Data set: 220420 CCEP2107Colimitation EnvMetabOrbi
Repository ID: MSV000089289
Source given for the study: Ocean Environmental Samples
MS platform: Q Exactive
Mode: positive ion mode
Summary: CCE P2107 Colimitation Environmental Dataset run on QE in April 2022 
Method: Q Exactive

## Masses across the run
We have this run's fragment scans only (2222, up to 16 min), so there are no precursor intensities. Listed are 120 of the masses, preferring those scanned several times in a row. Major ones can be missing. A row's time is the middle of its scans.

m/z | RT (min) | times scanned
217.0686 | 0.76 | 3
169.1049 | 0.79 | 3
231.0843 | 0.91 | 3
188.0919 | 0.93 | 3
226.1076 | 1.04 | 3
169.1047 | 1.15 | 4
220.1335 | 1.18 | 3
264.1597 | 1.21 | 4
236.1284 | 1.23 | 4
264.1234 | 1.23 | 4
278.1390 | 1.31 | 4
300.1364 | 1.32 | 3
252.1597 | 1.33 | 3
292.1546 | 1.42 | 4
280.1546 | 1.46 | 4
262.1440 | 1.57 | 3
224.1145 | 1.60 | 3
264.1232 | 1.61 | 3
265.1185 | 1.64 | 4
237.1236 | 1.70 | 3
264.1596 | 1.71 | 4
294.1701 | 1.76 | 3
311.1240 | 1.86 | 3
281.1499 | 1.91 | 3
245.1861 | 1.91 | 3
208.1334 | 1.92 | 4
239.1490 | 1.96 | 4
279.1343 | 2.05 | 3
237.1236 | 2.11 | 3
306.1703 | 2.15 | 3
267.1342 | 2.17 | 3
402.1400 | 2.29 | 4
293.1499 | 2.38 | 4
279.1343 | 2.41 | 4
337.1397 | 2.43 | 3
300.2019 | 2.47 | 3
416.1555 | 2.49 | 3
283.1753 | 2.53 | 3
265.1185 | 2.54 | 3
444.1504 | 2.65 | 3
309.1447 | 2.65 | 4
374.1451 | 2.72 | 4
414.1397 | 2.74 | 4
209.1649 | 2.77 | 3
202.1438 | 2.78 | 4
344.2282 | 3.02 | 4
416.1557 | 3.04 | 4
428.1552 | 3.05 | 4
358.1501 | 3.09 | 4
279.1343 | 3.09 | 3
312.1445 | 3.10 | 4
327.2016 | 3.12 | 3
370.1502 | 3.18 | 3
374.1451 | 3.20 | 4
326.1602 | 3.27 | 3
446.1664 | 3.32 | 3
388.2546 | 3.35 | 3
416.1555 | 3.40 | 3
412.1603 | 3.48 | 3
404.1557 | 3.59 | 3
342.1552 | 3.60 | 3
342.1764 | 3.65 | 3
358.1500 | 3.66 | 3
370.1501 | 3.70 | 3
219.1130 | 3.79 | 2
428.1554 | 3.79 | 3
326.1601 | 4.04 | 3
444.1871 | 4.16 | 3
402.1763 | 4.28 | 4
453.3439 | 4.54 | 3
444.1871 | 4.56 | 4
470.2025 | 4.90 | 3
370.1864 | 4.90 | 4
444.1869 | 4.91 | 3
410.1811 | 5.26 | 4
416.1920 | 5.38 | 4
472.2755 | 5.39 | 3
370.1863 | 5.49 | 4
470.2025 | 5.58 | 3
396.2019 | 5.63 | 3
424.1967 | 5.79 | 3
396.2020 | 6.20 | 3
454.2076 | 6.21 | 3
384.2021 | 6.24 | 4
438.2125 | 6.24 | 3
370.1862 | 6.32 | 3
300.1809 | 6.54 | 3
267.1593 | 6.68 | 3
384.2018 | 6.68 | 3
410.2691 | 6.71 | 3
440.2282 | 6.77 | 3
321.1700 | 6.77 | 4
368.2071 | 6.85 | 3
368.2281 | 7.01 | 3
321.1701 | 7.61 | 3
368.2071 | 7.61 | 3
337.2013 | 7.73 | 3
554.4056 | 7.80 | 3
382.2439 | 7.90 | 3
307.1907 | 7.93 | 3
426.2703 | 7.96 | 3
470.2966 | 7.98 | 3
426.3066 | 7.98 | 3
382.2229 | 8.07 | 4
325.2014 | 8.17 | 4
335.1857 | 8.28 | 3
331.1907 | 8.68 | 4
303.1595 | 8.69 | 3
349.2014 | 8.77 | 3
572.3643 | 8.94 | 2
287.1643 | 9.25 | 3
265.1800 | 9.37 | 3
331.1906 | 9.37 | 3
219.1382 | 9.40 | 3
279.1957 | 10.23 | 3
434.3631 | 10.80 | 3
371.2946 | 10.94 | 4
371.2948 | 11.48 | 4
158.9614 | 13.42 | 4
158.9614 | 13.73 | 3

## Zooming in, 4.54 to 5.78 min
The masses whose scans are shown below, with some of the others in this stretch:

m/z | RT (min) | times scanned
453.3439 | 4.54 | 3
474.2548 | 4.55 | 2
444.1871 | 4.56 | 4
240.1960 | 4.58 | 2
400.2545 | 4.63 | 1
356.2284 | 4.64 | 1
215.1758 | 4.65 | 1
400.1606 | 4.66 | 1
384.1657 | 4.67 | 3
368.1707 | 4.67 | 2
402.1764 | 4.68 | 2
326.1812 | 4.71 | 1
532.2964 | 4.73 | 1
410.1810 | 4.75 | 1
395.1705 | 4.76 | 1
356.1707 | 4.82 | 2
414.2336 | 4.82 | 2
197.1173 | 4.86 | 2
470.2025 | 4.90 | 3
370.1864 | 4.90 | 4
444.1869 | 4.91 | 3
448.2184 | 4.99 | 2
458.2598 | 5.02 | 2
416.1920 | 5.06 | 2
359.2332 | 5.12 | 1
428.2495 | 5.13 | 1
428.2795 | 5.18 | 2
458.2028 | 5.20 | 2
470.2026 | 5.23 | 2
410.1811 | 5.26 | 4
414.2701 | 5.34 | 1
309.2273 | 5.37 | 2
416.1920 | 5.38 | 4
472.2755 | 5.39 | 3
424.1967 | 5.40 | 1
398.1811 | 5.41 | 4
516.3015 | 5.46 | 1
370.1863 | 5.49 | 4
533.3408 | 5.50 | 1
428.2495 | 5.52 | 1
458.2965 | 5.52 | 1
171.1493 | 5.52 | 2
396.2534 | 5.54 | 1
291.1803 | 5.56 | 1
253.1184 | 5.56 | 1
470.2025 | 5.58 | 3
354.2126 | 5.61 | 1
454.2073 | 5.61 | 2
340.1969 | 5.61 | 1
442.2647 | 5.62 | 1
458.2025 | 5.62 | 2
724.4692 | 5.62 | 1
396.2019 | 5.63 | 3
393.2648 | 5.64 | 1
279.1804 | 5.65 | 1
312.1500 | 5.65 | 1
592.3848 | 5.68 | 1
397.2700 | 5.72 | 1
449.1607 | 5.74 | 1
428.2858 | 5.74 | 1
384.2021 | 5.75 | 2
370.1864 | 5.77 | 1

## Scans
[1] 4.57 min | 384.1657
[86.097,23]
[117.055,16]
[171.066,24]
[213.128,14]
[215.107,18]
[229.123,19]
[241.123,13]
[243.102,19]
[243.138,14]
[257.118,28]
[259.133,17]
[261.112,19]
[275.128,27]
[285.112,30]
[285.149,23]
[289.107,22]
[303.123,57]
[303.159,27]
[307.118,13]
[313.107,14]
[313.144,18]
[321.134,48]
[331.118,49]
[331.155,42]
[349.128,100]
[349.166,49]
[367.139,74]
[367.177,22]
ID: Ion formula C18H26NO8+; adduct and structure open.
Assigned peaks:
- m/z 117.055 C5H9O3+
- m/z 171.066 C8H11O4+
- m/z 213.128 C15H17O+
- m/z 215.107 C14H15O2+
- m/z 229.123 C15H17O2+
- m/z 241.123 C16H17O2+
- m/z 243.102 C15H15O3+
- m/z 243.138 C16H19O2+
- m/z 257.118 C16H17O3+
- m/z 259.133 C16H19O3+
- m/z 261.112 C15H17O4+
- m/z 275.128 C16H19O4+
- m/z 285.112 C17H17O4+
- m/z 289.107 C16H17O5+
- m/z 303.123 C17H19O5+
- m/z 307.118 C16H19O6+
- m/z 313.107 C18H17O5+
- m/z 321.134 C17H21O6+
- m/z 331.118 C18H19O6+
- m/z 349.128 C18H21O7+
- m/z 367.139 C18H23O8+

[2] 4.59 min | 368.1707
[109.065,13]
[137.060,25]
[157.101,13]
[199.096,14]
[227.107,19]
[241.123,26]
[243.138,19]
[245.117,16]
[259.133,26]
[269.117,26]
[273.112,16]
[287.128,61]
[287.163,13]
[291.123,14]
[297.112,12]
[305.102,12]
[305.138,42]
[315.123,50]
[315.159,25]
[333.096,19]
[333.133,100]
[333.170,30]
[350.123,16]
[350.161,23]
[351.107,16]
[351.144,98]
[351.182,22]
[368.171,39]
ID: Ion formula C18H26NO7+; adduct and structure open.
Assigned peaks:
- m/z 109.065 C7H9O+
- m/z 137.060 C8H9O2+
- m/z 157.101 C12H13+
- m/z 199.096 C10H15O4+
- m/z 227.107 C15H15O2+
- m/z 241.123 C16H17O2+
- m/z 243.138 C16H19O2+
- m/z 245.117 C15H17O3+
- m/z 259.133 C16H19O3+
- m/z 269.117 C17H17O3+
- m/z 273.112 C16H17O4+
- m/z 287.128 C17H19O4+
- m/z 291.123 C16H19O5+
- m/z 297.112 C18H17O4+
- m/z 305.102 C16H17O6+
- m/z 305.138 C17H21O5+
- m/z 315.123 C18H19O5+
- m/z 333.133 C18H21O6+
- m/z 350.161 C18H24NO6+
- m/z 351.144 C18H23O7+
- m/z 368.171 precursor

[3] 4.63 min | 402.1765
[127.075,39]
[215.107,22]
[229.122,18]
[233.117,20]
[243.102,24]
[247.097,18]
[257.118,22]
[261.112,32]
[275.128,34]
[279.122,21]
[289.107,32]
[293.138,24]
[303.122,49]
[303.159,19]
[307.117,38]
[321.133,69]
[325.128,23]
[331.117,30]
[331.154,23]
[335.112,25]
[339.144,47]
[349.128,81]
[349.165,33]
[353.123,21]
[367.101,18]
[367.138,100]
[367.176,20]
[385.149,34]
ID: Likely formula C18H24O9 ([M+NH4]+, ion C18H28NO9+).
Assigned peaks:
- m/z 127.075 C7H11O2+
- m/z 215.107 C14H15O2+
- m/z 229.122 C15H17O2+
- m/z 233.117 C14H17O3+
- m/z 243.102 C15H15O3+
- m/z 257.118 C16H17O3+
- m/z 261.112 C15H17O4+
- m/z 275.128 C16H19O4+
- m/z 279.122 C15H19O5+
- m/z 289.107 C16H17O5+
- m/z 293.138 C16H21O5+
- m/z 303.122 C17H19O5+
- m/z 307.117 C16H19O6+
- m/z 321.133 C17H21O6+
- m/z 325.128 C16H21O7+
- m/z 331.117 C18H19O6+
- m/z 335.112 C17H19O7+
- m/z 339.144 C17H23O7+
- m/z 349.128 C18H21O7+
- m/z 353.123 C17H21O8+
- m/z 367.138 C18H23O8+
- m/z 385.149 C18H25O9+

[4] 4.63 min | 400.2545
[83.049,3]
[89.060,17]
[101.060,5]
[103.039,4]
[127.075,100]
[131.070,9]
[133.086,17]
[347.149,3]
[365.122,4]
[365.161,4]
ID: Likely formula C17H34O9 ([M+NH4]+, ion C17H38NO9+).
Assigned peaks:
- m/z 89.060 C4H9O2+
- m/z 101.060 C5H9O2+
- m/z 103.039 C4H7O3+
- m/z 127.075 C7H11O2+
- m/z 131.070 C6H11O3+
- m/z 133.086 C6H13O3+

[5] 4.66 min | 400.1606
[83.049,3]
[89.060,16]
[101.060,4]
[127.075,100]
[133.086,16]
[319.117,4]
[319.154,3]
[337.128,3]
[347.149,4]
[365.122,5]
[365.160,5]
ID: Likely formula C18H22O9 ([M+NH4]+, ion C18H26NO9+).
Assigned peaks:
- m/z 89.060 C4H9O2+
- m/z 101.060 C5H9O2+
- m/z 127.075 C7H11O2+
- m/z 133.086 C6H13O3+

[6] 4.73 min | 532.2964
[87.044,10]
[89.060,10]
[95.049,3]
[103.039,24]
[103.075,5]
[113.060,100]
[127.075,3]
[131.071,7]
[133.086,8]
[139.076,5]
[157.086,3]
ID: Likely formula C22H42O13 ([M+NH4]+, ion C22H46NO13+).
Possible structures for C22H42O13 [M+NH4]+ (probability):
- 0.08 CC(=O)OCCOCCOCCOCCOCCOCCOCCOCCOCCOCC(=O)O
- 0.06 O=CCOCCOCCOCCOCCOCCOCCOCCOCCOCCOCC(=O)O
- 0.86 not listed
Assigned peaks:
- m/z 87.044 C4H7O2+
- m/z 89.060 C4H9O2+
- m/z 103.039 C4H7O3+
- m/z 103.075 C5H11O2+
- m/z 113.060 C6H9O2+
- m/z 131.071 C6H11O3+
- m/z 133.086 C6H13O3+
- m/z 139.076 C8H11O2+

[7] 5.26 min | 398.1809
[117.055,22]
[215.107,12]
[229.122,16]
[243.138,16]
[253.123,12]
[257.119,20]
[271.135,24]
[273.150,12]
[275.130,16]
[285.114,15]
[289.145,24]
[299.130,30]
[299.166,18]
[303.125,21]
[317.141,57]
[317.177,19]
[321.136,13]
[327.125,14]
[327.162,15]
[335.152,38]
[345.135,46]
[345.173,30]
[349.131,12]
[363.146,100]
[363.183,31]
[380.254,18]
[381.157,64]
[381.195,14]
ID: Ion formula C19H28NO8+; adduct and structure open. This scan alone may not settle the call.

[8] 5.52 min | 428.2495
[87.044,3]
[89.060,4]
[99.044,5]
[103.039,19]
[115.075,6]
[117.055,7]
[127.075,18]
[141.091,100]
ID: Likely formula C18H34O10 ([M+NH4]+, ion C18H38NO10+).
Assigned peaks:
- m/z 89.060 C4H9O2+
- m/z 99.044 C5H7O2+
- m/z 103.039 C4H7O3+
- m/z 115.075 C6H11O2+
- m/z 117.055 C5H9O3+
- m/z 127.075 C7H11O2+
- m/z 141.091 C8H13O2+

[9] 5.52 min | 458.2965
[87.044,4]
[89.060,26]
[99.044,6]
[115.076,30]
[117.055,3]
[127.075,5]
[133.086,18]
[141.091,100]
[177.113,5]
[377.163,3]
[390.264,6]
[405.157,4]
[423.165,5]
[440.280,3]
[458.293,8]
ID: Likely formula C20H40O10 ([M+NH4]+, ion C20H44NO10+).
Assigned peaks:
- m/z 89.060 C4H9O2+
- m/z 99.044 C5H7O2+
- m/z 115.076 C6H11O2+
- m/z 127.075 C7H11O2+
- m/z 133.086 C6H13O3+
- m/z 141.091 C8H13O2+
- m/z 177.113 C8H17O4+
- m/z 458.293 precursor

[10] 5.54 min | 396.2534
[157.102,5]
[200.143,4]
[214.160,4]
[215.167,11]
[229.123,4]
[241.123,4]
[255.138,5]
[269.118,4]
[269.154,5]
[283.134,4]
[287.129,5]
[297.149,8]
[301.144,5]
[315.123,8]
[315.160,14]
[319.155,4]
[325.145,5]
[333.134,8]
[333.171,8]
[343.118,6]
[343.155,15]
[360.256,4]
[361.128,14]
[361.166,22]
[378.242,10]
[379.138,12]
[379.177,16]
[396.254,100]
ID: Ion formula C25H34NO3+; adduct and structure open. This scan alone may not settle the call.

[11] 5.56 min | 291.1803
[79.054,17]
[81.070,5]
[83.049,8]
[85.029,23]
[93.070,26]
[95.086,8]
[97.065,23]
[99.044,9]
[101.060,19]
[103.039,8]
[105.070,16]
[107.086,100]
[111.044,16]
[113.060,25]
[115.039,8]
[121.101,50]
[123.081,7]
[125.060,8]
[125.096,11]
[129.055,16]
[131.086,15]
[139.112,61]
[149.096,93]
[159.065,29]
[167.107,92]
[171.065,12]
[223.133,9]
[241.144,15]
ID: Likely formula C14H26O6 ([M+H]+, ion C14H27O6+).
Assigned peaks:
- m/z 79.054 C6H7+
- m/z 81.070 C6H9+
- m/z 83.049 C5H7O+
- m/z 85.029 C4H5O2+
- m/z 93.070 C7H9+
- m/z 95.086 C7H11+
- m/z 97.065 C6H9O+
- m/z 99.044 C5H7O2+
- m/z 101.060 C5H9O2+
- m/z 103.039 C4H7O3+
- m/z 105.070 C8H9+
- m/z 107.086 C8H11+
- m/z 111.044 C6H7O2+
- m/z 113.060 C6H9O2+
- m/z 115.039 C5H7O3+
- m/z 121.101 C9H13+
- m/z 123.081 C8H11O+
- m/z 125.060 C7H9O2+
- m/z 125.096 C8H13O+
- m/z 129.055 C6H9O3+
- m/z 131.086 C10H11+
- m/z 139.112 C9H15O+
- m/z 149.096 C10H13O+
- m/z 159.065 C7H11O4+
- m/z 223.133 C13H19O3+
- m/z 241.144 C13H21O4+

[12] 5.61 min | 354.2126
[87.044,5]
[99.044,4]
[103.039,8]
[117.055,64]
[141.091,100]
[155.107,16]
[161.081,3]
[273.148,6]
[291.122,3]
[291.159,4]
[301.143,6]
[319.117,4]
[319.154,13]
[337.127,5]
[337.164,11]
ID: Likely formula C15H28O8 ([M+NH4]+, ion C15H32NO8+).
Assigned peaks:
- m/z 87.044 C4H7O2+
- m/z 103.039 C4H7O3+
- m/z 117.055 C5H9O3+
- m/z 141.091 C8H13O2+
- m/z 155.107 C9H15O2+

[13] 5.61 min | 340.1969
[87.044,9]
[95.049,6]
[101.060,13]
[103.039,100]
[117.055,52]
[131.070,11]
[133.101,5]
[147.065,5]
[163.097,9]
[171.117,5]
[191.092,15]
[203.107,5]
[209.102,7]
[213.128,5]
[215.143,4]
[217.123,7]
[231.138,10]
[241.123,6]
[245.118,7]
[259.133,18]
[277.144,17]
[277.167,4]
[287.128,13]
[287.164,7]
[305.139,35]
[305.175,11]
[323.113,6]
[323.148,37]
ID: Ion formula probably C14H30NO8+.
Assigned peaks:
- m/z 87.044 C4H7O2+
- m/z 95.049 C6H7O+
- m/z 101.060 C5H9O2+
- m/z 103.039 C4H7O3+
- m/z 117.055 C5H9O3+
- m/z 131.070 C6H11O3+
- m/z 133.101 C10H13+
- m/z 147.065 C6H11O4+
- m/z 163.097 C7H15O4+
- m/z 171.117 C13H15+
- m/z 191.092 C8H15O5+
- m/z 209.102 C8H17O6+

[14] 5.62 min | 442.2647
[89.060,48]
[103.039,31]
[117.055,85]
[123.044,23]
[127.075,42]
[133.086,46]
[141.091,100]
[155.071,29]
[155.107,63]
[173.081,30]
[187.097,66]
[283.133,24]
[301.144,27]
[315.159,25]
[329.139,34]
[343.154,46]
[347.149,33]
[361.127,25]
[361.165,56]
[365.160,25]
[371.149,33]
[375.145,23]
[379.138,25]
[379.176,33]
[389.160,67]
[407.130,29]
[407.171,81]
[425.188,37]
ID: Ion formula probably C19H40NO10+. This scan alone may not settle the call. Much of the strong signal is not assigned to this ion.

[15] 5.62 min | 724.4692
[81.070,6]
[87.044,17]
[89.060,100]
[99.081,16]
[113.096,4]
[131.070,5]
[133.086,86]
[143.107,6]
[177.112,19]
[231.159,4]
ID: Ion formula probably C32H70NO16+.
Possible structures for C32H66O16 [M+NH4]+ (probability):
- 0.11 OCCOCCOCCOCCOCCOCCOCCOCCCCOCCOCCOCCOCCOCCOCCOCCO (in silico)
- 0.04 CCOCCOCCOCCOCCOCCOCCOCCOCCOCCOCCOCCOCCOCCOCCOCCO
- 0.85 not listed
Assigned peaks:
- m/z 81.070 C6H9+
- m/z 87.044 C4H7O2+
- m/z 89.060 C4H9O2+
- m/z 99.081 C6H11O+
- m/z 113.096 C7H13O+
- m/z 131.070 C6H11O3+
- m/z 133.086 C6H13O3+
- m/z 143.107 C8H15O2+
- m/z 177.112 C8H17O4+

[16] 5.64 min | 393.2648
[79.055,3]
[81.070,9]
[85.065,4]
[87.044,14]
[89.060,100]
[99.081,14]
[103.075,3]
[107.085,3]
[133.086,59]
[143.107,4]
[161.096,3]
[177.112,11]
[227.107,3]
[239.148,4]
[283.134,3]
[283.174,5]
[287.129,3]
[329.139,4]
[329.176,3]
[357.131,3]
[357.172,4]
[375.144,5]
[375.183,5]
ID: Ion formula probably C23H37O5+.
Assigned peaks:
- m/z 81.070 C6H9+
- m/z 87.044 C4H7O2+
- m/z 99.081 C6H11O+

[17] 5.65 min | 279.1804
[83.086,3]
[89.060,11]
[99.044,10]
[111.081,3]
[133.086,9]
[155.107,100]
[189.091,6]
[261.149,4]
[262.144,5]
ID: Ion formula probably C13H27O6+. This ion alone may not settle the call. Much of the strong signal is not assigned to this ion.

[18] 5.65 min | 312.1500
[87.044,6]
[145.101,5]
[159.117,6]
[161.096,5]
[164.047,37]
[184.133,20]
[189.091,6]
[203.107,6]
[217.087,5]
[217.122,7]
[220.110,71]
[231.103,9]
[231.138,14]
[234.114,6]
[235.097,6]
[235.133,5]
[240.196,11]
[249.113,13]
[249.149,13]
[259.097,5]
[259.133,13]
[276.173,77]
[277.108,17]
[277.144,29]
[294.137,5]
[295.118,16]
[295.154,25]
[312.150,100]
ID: Neutral losses: HCl to 276.173. Fragments with one fitting formula: 159.117 C12H15+, 145.101 C11H13+, 87.044 C4H7O2+.

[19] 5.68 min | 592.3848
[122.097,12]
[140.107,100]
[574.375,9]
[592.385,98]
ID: Ion formula probably C33H54NO8+. This scan alone may not settle the call.
Assigned peaks:
- m/z 122.097 C8H12N+
- m/z 140.107 C8H14NO+
- m/z 574.375 C33H52NO7+
- m/z 592.385 precursor

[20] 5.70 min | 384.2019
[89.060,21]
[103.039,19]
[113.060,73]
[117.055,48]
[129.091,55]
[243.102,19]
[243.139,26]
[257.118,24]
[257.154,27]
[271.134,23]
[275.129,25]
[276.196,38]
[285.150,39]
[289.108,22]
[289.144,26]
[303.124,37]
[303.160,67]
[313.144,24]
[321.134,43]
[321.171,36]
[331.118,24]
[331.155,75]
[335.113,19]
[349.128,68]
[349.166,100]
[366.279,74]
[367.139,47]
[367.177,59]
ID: Ion formula C19H30NO7+; adduct and structure open.
Assigned peaks:
- m/z 89.060 C4H9O2+
- m/z 103.039 C4H7O3+
- m/z 113.060 C6H9O2+
- m/z 117.055 C5H9O3+
- m/z 129.091 C7H13O2+
- m/z 243.139 C16H19O2+
- m/z 257.118 C16H17O3+
- m/z 257.154 C17H21O2+
- m/z 271.134 C17H19O3+
- m/z 275.129 C16H19O4+
- m/z 276.196 C17H26NO2+
- m/z 285.150 C18H21O3+
- m/z 289.108 C16H17O5+
- m/z 289.144 C17H21O4+
- m/z 303.124 C17H19O5+
- m/z 303.160 C18H23O4+
- m/z 313.144 C19H21O4+
- m/z 321.134 C17H21O6+
- m/z 321.171 C18H25O5+
- m/z 331.155 C19H23O5+

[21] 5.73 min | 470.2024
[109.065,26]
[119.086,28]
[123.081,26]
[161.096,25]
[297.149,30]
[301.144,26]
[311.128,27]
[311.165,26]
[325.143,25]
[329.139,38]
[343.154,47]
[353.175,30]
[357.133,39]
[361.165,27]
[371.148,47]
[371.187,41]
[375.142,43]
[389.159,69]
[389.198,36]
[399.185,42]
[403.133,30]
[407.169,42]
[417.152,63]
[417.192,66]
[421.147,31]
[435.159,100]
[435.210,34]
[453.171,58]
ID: Ion formula C22H32NO10+; adduct and structure open.
Assigned peaks:
- m/z 109.065 C7H9O+
- m/z 119.086 C9H11+
- m/z 123.081 C8H11O+
- m/z 161.096 C11H13O+
- m/z 297.149 C19H21O3+
- m/z 301.144 C18H21O4+
- m/z 311.128 C19H19O4+
- m/z 311.165 C20H23O3+
- m/z 325.143 C20H21O4+
- m/z 329.139 C19H21O5+
- m/z 343.154 C20H23O5+
- m/z 357.133 C20H21O6+
- m/z 361.165 C20H25O6+
- m/z 371.148 C21H23O6+
- m/z 389.159 C21H25O7+

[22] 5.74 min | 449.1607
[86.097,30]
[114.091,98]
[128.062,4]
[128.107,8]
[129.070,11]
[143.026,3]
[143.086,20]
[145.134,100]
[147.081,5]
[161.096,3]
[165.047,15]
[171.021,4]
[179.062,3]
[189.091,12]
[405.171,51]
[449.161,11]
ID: Ion formula probably C20H31Cl2N2O5+.
Assigned peaks:
- m/z 86.097 C5H12N+
- m/z 114.091 C6H12NO+
- m/z 128.107 C7H14NO+
- m/z 129.070 C10H9+
- m/z 143.086 C11H11+
- m/z 145.134 C7H17N2O+
- m/z 147.081 C10H11O+
- m/z 165.047 C10H10Cl+
- m/z 171.021 C8H8ClO2+
- m/z 189.091 C12H13O2+
- m/z 405.171 C19H31Cl2N2O3+
- m/z 449.161 precursor

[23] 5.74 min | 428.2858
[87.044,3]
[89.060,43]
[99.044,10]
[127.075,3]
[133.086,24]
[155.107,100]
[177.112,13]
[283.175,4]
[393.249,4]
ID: Likely formula C19H38O9 ([M+NH4]+, ion C19H42NO9+).
Assigned peaks:
- m/z 89.060 C4H9O2+
- m/z 99.044 C5H7O2+
- m/z 133.086 C6H13O3+
- m/z 155.107 C9H15O2+
- m/z 177.112 C8H17O4+
- m/z 283.175 C12H27O7+
- m/z 393.249 C19H37O8+

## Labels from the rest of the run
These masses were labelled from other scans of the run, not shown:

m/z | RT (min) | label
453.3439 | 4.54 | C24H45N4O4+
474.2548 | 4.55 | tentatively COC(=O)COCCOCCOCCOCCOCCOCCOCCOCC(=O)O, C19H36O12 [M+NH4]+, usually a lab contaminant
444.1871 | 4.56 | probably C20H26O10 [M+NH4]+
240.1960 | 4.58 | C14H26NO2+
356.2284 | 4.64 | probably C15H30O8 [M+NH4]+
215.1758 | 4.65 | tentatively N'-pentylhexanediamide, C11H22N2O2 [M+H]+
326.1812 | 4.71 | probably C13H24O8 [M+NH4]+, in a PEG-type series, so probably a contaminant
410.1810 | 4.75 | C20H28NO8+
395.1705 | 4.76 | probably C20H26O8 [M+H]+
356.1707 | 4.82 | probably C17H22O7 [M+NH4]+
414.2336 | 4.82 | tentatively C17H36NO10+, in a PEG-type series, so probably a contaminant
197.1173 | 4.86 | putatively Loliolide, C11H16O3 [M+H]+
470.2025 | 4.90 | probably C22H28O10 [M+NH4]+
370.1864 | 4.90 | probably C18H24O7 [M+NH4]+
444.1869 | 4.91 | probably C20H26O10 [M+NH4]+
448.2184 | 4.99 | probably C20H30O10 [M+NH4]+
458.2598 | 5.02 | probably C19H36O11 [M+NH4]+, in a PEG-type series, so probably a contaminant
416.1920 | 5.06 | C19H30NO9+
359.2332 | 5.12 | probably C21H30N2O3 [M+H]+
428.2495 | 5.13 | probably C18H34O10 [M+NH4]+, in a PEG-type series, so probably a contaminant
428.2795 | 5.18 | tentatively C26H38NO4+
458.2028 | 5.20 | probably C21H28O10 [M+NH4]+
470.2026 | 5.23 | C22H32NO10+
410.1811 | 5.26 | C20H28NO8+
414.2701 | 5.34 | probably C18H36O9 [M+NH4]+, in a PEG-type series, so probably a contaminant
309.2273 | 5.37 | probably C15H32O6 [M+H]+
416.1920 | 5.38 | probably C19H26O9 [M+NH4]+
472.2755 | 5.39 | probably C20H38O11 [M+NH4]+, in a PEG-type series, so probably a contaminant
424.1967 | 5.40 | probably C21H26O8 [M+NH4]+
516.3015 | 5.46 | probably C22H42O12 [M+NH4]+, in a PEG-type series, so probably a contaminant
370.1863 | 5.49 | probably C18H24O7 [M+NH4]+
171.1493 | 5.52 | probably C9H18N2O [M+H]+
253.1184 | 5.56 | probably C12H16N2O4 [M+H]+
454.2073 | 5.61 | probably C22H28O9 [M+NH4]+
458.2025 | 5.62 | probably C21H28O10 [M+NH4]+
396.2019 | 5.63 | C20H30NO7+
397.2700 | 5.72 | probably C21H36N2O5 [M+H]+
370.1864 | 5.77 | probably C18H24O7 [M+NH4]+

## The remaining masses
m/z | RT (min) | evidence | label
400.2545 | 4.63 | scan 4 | probably C17H34O9 [M+NH4]+
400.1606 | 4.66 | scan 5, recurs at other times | probably C18H22O9 [M+NH4]+ (perhaps background, or a peak's tail)
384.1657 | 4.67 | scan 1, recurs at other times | C18H26NO8+ (perhaps background, or a peak's tail)
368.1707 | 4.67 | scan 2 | C18H26NO7+
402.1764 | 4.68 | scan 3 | probably C18H24O9 [M+NH4]+
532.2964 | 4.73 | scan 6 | probably C22H42O13 [M+NH4]+
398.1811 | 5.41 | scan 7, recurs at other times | probably C19H28NO8+ (perhaps background, or a peak's tail)
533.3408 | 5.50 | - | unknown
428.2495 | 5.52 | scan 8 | probably C18H34O10 [M+NH4]+, in a PEG-type series, so probably a contaminant
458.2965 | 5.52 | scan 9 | probably C20H40O10 [M+NH4]+, in a PEG-type series, so probably a contaminant
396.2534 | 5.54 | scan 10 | probably C25H34NO3+
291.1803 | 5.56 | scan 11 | probably C14H26O6 [M+H]+
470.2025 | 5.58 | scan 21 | C22H32NO10+
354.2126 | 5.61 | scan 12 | probably C15H28O8 [M+NH4]+, in a PEG-type series, so probably a contaminant
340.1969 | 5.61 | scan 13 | tentatively C14H30NO8+, in a PEG-type series, so probably a contaminant
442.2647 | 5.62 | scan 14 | tentatively C19H40NO10+ (the spectrum may be mixed), in a PEG-type series, so probably a contaminant
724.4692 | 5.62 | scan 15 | tentatively C32H70NO16+, in a PEG-type series, so probably a contaminant
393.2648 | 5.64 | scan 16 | tentatively C23H37O5+
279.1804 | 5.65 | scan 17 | tentatively C13H27O6+ (the spectrum may be mixed)
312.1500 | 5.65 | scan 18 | unknown
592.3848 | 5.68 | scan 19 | tentatively C33H54NO8+
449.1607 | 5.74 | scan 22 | tentatively C20H31Cl2N2O5+
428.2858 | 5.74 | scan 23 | probably C19H38O9 [M+NH4]+, in a PEG-type series, so probably a contaminant
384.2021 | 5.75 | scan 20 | C19H30NO7+